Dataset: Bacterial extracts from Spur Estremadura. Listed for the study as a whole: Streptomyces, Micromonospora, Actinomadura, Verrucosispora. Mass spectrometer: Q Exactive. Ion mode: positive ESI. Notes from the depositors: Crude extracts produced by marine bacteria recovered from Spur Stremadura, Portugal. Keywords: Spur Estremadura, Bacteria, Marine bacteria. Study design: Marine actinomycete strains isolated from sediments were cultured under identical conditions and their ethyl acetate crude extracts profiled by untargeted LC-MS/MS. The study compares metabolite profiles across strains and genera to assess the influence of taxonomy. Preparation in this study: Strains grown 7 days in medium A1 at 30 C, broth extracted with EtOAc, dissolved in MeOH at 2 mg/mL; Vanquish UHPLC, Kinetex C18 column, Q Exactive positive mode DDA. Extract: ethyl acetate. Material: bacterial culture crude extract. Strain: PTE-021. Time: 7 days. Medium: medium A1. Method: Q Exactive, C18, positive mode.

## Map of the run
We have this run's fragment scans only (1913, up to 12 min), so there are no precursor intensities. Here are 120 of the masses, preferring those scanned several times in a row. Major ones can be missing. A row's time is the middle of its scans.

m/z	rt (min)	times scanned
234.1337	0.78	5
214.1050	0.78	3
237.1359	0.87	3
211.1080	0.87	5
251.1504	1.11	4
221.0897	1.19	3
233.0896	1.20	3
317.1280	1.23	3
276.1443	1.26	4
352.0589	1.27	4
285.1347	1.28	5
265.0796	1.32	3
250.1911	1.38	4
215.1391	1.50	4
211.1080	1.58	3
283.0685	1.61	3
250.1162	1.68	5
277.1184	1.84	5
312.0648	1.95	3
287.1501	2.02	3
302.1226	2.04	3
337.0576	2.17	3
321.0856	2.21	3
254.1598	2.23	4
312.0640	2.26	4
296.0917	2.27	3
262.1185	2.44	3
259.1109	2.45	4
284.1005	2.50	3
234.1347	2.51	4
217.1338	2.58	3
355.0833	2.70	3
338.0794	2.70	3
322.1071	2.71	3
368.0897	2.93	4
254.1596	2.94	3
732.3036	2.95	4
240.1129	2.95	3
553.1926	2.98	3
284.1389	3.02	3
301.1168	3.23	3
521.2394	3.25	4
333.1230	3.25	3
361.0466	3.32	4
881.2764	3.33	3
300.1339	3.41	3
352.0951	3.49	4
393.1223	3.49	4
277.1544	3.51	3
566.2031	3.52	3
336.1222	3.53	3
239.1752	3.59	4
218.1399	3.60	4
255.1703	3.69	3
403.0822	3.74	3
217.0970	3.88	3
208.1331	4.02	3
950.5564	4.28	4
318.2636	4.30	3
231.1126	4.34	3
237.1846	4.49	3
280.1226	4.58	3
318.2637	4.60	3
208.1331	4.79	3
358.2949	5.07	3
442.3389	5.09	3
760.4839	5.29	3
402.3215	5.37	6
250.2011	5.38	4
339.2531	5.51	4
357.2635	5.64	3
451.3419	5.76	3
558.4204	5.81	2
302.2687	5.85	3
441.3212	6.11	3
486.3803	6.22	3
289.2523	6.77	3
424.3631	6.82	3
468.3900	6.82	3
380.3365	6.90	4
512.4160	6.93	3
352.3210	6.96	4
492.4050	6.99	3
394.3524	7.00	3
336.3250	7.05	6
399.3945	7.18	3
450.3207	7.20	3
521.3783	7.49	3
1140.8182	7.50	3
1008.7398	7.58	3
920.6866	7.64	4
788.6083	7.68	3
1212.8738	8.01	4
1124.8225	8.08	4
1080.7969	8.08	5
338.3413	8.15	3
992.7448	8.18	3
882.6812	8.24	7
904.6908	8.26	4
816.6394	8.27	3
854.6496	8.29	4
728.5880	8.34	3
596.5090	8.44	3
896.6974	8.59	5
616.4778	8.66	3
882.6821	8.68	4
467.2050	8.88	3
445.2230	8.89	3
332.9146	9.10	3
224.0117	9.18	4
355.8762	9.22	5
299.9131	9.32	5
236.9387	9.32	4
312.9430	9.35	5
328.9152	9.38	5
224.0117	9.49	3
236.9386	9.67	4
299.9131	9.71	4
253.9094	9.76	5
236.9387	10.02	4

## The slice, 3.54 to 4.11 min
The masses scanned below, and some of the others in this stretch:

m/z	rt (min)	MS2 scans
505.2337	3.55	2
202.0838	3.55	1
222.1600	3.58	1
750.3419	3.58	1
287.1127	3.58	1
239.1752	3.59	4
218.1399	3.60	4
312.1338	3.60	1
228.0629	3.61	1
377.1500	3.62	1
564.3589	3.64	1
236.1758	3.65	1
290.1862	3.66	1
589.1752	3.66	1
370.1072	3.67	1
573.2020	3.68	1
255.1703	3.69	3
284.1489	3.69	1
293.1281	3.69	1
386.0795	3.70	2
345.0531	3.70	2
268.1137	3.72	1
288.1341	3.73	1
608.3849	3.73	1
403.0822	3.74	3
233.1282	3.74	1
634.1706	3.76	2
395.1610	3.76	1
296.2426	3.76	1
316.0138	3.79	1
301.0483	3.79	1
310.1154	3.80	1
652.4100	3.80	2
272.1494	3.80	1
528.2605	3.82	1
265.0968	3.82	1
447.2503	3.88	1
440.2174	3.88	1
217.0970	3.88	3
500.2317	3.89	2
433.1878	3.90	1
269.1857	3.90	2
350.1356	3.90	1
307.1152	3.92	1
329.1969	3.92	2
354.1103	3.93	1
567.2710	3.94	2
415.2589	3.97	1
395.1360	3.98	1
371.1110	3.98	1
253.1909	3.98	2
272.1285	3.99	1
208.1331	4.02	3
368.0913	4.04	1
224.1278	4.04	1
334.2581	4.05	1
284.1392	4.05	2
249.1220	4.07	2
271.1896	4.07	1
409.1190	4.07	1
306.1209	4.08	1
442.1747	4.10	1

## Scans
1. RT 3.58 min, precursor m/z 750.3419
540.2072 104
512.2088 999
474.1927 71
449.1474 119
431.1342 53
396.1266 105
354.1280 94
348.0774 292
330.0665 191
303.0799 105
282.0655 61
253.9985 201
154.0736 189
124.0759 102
Fragments with one fitting formula: 124.0759 C7H10NO+. Candidate ion formulas, none certain: C34H53N3NaO14+, score 0.09. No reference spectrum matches.

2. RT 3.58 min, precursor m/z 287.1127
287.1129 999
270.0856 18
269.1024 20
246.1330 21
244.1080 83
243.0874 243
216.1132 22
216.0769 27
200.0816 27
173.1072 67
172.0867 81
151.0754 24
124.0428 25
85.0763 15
Tentatively 10-(2-hydroxyethyl)-7,8-dimethylbenzo[g]pteridine-2,4-dione, Cc1cc2nc3c(=O)[nH]c(=O)nc-3n(CCO)c2cc1C (C14H14N4O3, [M+H]+). (p = 0.64). Class: Pteridines and derivatives.
Structure candidates for C14H14N4O3 [M+H]+, most likely first:
- 0.64 10-(2-hydroxyethyl)-7,8-dimethylbenzo[g]pteridine-2,4-dione, Cc1cc2nc3c(=O)[nH]c(=O)nc-3n(CCO)c2cc1C
- 0.36 not listed
Assigned peaks:
- 85.0763 C4H9N2+
- 151.0754 C9H11O2+ loss of C5H4N4O
- 172.0867 C10H10N3+ loss of C4H5NO3
- 173.1072 C11H13N2+ loss of C3H2N2O3
- 200.0816 C11H10N3O+ loss of C3H5NO2
- 216.0769 C11H10N3O2+ loss of C3H5NO
- 216.1132 C12H14N3O+ loss of C2HNO2
- 243.0874 C12H11N4O2+ loss of C2H4O
- 244.1080 C13H14N3O2+ loss of HNCO
- 269.1024 C14H13N4O2+ loss of H2O
- 287.1129 C14H15N4O3+ precursor

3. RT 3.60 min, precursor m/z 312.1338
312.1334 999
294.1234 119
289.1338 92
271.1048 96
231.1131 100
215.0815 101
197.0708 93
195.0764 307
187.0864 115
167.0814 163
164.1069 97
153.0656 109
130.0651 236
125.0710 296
The ion is C17H18N3O3+. (p = 1.00).
Assigned peaks:
- 125.0710 C6H9N2O+ loss of C11H9NO2
- 130.0651 C9H8N+ loss of C8H10N2O3
- 153.0656 C7H9N2O2+ loss of C10H9NO
- 164.1069 C10H14NO+ loss of C7H4N2O2
- 167.0814 C8H11N2O2+ loss of C9H7NO
- 187.0864 C11H11N2O+ loss of C6H7NO2
- 195.0764 C9H11N2O3+ loss of C8H7N
- 197.0708 C12H9N2O+ loss of C5H9NO2
- 215.0815 C12H11N2O2+ loss of C5H7NO
- 231.1131 C13H15N2O2+ loss of C4H3NO
- 294.1234 C17H16N3O2+ loss of H2O
- 312.1334 C17H18N3O3+ precursor

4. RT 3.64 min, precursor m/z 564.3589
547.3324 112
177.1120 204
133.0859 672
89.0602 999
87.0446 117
[M+NH4]+, C24H50O13, OCCOCCOCCOCCOCCOCCOCCOCCOCCOCCOCCOCCO, dodecaethylene glycol [level 2].
Assigned peaks:
- 87.0446 C4H7O2+
- 89.0602 C4H9O2+ from *CCOCCO
- 133.0859 C6H13O3+ from *CCOCCOCCO
- 177.1120 C8H17O4+ from *CCOCCOCCOCCO
- 547.3324 C24H51O13+ loss of NH3

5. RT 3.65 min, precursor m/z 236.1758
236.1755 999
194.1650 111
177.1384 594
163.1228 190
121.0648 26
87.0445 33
Tentative composition C13H22N3O+. (p = 0.64).
Assigned peaks:
- 121.0648 C8H9O+ loss of C5H13N3
- 163.1228 C10H15N2+ loss of C3H7NO
- 177.1384 C11H17N2+ loss of C2H5NO
- 194.1650 C11H20N3+ loss of C2H2O
- 236.1755 C13H22N3O+ precursor

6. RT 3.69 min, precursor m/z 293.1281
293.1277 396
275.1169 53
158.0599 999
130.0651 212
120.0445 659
The ion is C18H17N2O2+. (p = 1.00).
Assigned peaks:
- 120.0445 C7H6NO+ loss of C11H11NO
- 130.0651 C9H8N+ loss of C9H9NO2
- 158.0599 C10H8NO+ loss of C8H9NO
- 275.1169 C18H15N2O+ loss of H2O
- 293.1277 C18H17N2O2+ precursor

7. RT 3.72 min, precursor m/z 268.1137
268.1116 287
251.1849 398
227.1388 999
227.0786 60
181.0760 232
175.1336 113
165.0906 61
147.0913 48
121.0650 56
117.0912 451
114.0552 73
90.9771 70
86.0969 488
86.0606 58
Fragments with one fitting formula: 86.0969 C5H12N+, 86.0606 C4H8NO+. Possible markers: 86.0969 (leucine or isoleucine immonium). Formula: undetermined. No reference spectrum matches.

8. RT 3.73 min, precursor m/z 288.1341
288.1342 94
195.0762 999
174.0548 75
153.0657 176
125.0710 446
The ion is C15H18N3O3+. (p = 1.00).
Assigned peaks:
- 125.0710 C6H9N2O+ loss of C9H9NO2
- 153.0657 C7H9N2O2+ loss of C8H9NO
- 174.0548 C10H8NO2+ loss of C5H10N2O
- 195.0762 C9H11N2O3+ loss of C6H7N
- 288.1342 C15H18N3O3+ precursor

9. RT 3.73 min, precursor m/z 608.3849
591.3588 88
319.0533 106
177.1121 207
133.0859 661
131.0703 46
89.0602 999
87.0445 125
Level 3: C26H54O14 | [M+NH4]+ | HO-PEG13-OH or isomer | OCCOCCOCCOCCOCCOCCOCCOCCOCCOCCOCCOCCOCCO.
Assigned peaks:
- 87.0445 C4H7O2+
- 89.0602 C4H9O2+
- 133.0859 C6H13O3+
- 177.1121 C8H17O4+

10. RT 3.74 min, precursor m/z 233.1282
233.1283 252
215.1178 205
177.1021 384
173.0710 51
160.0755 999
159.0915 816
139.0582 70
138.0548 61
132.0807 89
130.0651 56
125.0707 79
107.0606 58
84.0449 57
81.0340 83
C13H17N2O2+; most likely C13H16N2O2 as [M+H]+. No structure assigned. (p = 0.95). Class: Indoles and derivatives.
Structure candidates for C13H16N2O2 [M+H]+, most likely first:
- 0.10 C3:0 Serotonin, CCC(=O)NCCc1c[nH]c2ccc(O)cc12 (in silico)
- 0.90 not listed
Assigned peaks:
- 81.0340 C5H5O+ loss of C8H12N2O
- 84.0449 C4H6NO+ loss of C9H11NO
- 107.0606 C6H7N2+ loss of C7H10O2
- 125.0707 C6H9N2O+ loss of C7H8O
- 130.0651 C9H8N+ loss of C4H9NO2
- 132.0807 C9H10N+ loss of C4H7NO2
- 138.0548 C7H8NO2+ loss of C6H9N
- 159.0915 C10H11N2+ loss of C3H6O2
- 160.0755 C10H10NO+ loss of C3H7NO
- 173.0710 C10H9N2O+ loss of C3H8O
- 177.1021 C10H13N2O+ loss of C3H4O
- 215.1178 C13H15N2O+ loss of H2O
- 233.1283 C13H17N2O2+ precursor

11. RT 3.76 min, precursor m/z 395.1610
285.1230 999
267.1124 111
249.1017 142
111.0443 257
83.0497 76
Fragments with one fitting formula: 111.0443 C6H7O2+, 83.0497 C5H7O+. Candidate ion formulas, none certain: C22H23N2O5+, score 0.24. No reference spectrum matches.

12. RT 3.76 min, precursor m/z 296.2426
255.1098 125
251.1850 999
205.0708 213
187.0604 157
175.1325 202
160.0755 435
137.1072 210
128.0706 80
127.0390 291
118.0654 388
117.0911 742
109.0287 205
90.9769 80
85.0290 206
Tentative composition C14H34NO5+. A better scan would help confirm this.

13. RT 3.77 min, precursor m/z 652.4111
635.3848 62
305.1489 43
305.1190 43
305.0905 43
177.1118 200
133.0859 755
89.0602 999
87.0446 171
Level 3: C28H58O15 | [M+NH4]+ | HO-PEG14-OH or isomer | O(CCOCCOCCOCCOCCO)CCOCCOCCOCCOCCOCCOCCOCCOCCO.
Assigned peaks:
- 87.0446 C4H7O2+
- 89.0602 C4H9O2+
- 133.0859 C6H13O3+
- 177.1118 C8H17O4+
- 635.3848 C28H59O15+ loss of NH3

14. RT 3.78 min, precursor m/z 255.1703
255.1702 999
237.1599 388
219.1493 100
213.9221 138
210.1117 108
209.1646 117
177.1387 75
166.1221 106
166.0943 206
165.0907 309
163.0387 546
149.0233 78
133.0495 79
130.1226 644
Tentative composition C13H23N2O3+. (p = 0.81).
Assigned peaks:
- 130.1226 C7H16NO+ loss of C6H7NO2
- 165.0907 C10H13O2+ loss of C3H10N2O
- 166.1221 C10H16NO+ loss of C3H7NO2
- 177.1387 C11H17N2+ loss of C2H6O3
- 209.1646 C12H21N2O+ loss of CH2O2
- 210.1117 C11H16NO3+ loss of C2H7N
- 219.1493 C13H19N2O+ loss of 2 H2O
- 237.1599 C13H21N2O2+ loss of H2O
- 255.1702 C13H23N2O3+ precursor

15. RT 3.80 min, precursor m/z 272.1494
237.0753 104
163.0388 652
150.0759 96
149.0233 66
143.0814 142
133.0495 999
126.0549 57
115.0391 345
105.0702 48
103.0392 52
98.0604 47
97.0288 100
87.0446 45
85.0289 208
Fragments with one fitting formula: 126.0549 C6H8NO2+, 115.0391 C5H7O3+, 103.0392 C4H7O3+, 97.0288 C5H5O2+, 85.0289 C4H5O2+. Candidate ion formulas, none certain: C13H22NO5+, score 0.41. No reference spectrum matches.

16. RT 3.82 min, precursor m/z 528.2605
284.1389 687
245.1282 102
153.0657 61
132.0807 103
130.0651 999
The ion is C30H34N5O4+. (p = 0.96). Class: Carboxylic acids and derivatives.
Assigned peaks:
- 130.0651 C9H8N+
- 132.0807 C9H10N+
- 153.0657 C7H9N2O2+
- 245.1282 C14H17N2O2+
- 284.1389 C16H18N3O2+

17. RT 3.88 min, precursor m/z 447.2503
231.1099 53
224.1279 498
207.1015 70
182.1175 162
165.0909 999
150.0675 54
Tentative composition C24H35N2O6+. Another ion of the same compound would help confirm this. (p = 0.50).
Assigned peaks:
- 165.0909 C10H13O2+
- 182.1175 C10H16NO2+
- 207.1015 C12H15O3+
- 224.1279 C12H18NO3+

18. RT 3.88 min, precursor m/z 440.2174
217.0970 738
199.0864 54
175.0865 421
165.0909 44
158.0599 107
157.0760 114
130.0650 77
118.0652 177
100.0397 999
Tentative composition C24H30N3O5+. (p = 0.76).
Structure candidates for C24H29N3O5 [M+H]+, most likely first:
- 0.05 COc1ccc(C2=NN(CCC(=O)NCCc3ccc(OC)c(OC)c3)C(=O)CC2)cc1
- 0.04 CC(C)Oc1ccc(C(CC(=O)O)NC(=O)CCC(=O)Nc2ccc3c(c2)CNC3)cc1
- 0.04 CCOC(=O)CC(NC(=O)CCn1c(=O)n(CC)c2ccccc21)c1cccc(OC)c1
- 0.87 not listed
Assigned peaks:
- 100.0397 C4H6NO2+
- 118.0652 C8H8N+
- 130.0650 C9H8N+
- 157.0760 C10H9N2+
- 158.0599 C10H8NO+
- 165.0909 C10H13O2+
- 175.0865 C10H11N2O+
- 199.0864 C12H11N2O+
- 217.0970 C12H13N2O2+

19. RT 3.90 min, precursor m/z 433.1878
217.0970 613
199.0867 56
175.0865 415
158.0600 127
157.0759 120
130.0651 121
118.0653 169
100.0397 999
The ion is C24H25N4O4+. (p = 1.00). Class: Indoles and derivatives.
Assigned peaks:
- 100.0397 C4H6NO2+
- 118.0653 C8H8N+
- 130.0651 C9H8N+
- 157.0759 C10H9N2+
- 158.0600 C10H8NO+
- 175.0865 C10H11N2O+
- 199.0867 C12H11N2O+
- 217.0970 C12H13N2O2+

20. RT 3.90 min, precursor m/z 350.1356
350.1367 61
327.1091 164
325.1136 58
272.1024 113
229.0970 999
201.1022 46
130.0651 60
Fragments with one fitting formula: 130.0651 C9H8N+. Formula: undetermined. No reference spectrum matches.

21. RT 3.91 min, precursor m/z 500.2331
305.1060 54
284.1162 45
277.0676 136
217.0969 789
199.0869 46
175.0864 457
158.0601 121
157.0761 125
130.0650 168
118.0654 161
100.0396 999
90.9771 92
Fragments with one fitting formula: 157.0761 C10H9N2+, 130.0650 C9H8N+, 118.0654 C8H8N+, 100.0396 C4H6NO2+. Possible markers: 130.0650 (indole methylene). Formula: undetermined. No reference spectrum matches.

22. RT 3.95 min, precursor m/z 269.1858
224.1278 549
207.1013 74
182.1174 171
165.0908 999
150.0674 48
Formula C14H24N2O3 ([M+H]+), rings plus double bonds: 4. No structure assigned.
Assigned peaks:
- 165.0908 C10H13O2+ loss of C4H12N2O
- 182.1174 C10H16NO2+ loss of C4H9NO
- 224.1278 C12H18NO3+ loss of C2H7N

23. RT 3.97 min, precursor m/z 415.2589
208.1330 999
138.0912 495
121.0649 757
The ion is C24H35N2O4+. (p = 1.00). Class: Phenols.
Assigned peaks:
- 121.0649 C8H9O+
- 138.0912 C8H12NO+
- 208.1330 C12H18NO2+

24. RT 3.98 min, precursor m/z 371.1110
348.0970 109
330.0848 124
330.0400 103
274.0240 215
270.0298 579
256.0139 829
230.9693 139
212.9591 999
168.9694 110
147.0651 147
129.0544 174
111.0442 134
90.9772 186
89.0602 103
Tentative composition C18H20NaO7+. The call may need more than this one scan. (p = 0.62).
Assigned peaks:
- 89.0602 C4H9O2+
- 111.0442 C6H7O2+
- 129.0544 C6H9O3+
- 147.0651 C6H11O4+

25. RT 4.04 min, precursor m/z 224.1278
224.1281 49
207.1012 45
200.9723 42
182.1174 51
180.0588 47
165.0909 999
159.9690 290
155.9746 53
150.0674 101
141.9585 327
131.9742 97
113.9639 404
The ion is C12H18NO3+. (p = 1.00).
Assigned peaks:
- 150.0674 C9H10O2+•
- 165.0909 C10H13O2+ loss of C2H5NO
- 182.1174 C10H16NO2+ loss of C2H2O
- 207.1012 C12H15O3+ loss of NH3
- 224.1281 C12H18NO3+ precursor

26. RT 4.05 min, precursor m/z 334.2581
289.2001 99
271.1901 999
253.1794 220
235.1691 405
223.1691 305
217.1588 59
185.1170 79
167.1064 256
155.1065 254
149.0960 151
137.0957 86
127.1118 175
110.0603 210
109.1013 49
The ion is C17H36NO5+. (p = 0.93).
Assigned peaks:
- 109.1013 C8H13+
- 127.1118 C8H15O+
- 137.0957 C9H13O+
- 149.0960 C10H13O+
- 155.1065 C9H15O2+
- 167.1064 C10H15O2+
- 217.1588 C15H21O+
- 223.1691 C14H23O2+
- 235.1691 C15H23O2+
- 253.1794 C15H25O3+
- 271.1901 C15H27O4+
- 289.2001 C15H29O5+ loss of C2H7N

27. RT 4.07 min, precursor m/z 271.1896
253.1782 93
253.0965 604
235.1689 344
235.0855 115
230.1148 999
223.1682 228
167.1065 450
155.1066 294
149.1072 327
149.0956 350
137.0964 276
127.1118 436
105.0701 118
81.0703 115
Precursor loses 2 H2O to 235.1689. Fragments with one fitting formula: 155.1066 C9H15O2+, 149.1072 C9H13N2+, 137.0964 C9H13O+, 127.1118 C8H15O+, 81.0703 C6H9+. Formula: undetermined. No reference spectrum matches.

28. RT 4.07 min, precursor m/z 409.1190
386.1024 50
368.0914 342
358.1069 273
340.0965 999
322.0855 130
Candidate ion formulas, none certain: C25H17N2O4+, score 0.51. The first would be C25H16N2O4 as [M+H]+. If C25H17N2O4+: peaks explained: 368.0914 C23H14NO4+, 340.0965 C22H14NO3+, 322.0855 C22H12NO2+. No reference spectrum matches.

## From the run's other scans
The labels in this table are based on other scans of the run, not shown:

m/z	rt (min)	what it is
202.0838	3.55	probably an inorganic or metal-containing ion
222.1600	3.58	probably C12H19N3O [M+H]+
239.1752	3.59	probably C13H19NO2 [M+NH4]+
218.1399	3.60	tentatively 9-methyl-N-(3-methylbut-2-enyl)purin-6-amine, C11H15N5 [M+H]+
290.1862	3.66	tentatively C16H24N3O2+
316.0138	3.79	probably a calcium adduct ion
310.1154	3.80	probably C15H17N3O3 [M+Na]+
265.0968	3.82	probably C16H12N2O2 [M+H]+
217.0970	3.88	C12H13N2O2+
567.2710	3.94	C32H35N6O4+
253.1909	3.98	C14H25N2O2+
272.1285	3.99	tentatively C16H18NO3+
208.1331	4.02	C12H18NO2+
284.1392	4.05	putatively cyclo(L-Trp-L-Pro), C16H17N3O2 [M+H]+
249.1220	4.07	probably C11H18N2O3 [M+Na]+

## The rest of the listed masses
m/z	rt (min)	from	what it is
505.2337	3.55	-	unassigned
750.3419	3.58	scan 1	unassigned
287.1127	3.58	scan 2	tentatively 10-(2-hydroxyethyl)-7,8-dimethylbenzo[g]pteridine-2,4-dione, C14H14N4O3 [M+H]+
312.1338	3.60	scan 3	C17H18N3O3+
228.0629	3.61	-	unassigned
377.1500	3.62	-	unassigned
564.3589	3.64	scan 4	putatively dodecaethylene glycol, C24H50O13 [M+NH4]+, usually a lab contaminant
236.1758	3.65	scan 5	tentatively C13H22N3O+
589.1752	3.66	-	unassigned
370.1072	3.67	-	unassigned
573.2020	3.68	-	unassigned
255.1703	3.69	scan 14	tentatively C13H23N2O3+
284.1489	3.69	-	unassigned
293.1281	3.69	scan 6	C18H17N2O2+
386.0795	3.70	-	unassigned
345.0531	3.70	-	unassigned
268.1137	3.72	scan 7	unassigned
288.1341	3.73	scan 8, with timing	probably [M+H]+ of the molecule that gives 310.1154 (C15H17N3O3)
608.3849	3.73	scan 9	tentatively HO-PEG13-OH or an isomer, C26H54O14 [M+NH4]+, usually a lab contaminant
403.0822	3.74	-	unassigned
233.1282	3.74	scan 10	probably C13H16N2O2 [M+H]+
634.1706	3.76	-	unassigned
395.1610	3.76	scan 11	unassigned
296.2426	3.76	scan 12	tentatively C14H34NO5+
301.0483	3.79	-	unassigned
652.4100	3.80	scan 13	tentatively HO-PEG14-OH or an isomer, C28H58O15 [M+NH4]+, usually a lab contaminant
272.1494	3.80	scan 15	unassigned
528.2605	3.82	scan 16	C30H34N5O4+
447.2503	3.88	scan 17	tentatively C24H35N2O6+
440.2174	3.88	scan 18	tentatively C24H30N3O5+
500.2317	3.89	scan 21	unassigned
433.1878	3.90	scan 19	C24H25N4O4+
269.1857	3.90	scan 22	probably C14H24N2O3 [M+H]+
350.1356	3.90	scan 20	unassigned
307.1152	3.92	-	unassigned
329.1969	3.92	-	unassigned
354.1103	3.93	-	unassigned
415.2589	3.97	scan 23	C24H35N2O4+
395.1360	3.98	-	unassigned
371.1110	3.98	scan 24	tentatively C18H20NaO7+
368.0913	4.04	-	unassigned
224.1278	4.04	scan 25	C12H18NO3+
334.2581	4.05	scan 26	C17H36NO5+
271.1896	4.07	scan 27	unassigned
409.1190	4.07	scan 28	unassigned
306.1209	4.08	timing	probably [M+Na]+ of the molecule that gives 284.1392 (putatively cyclo(L-Trp-L-Pro))
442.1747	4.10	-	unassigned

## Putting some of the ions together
- At 3.80 min, 2 masses probably come from one molecule, C15H17N3O3: 310.1154 [M+Na]+ and 288.1341 [M+H]+.
- At 4.05 min, 2 masses probably come from one molecule, putatively cyclo(L-Trp-L-Pro) (C16H17N3O2): 284.1392 [M+H]+ and 306.1209 [M+Na]+.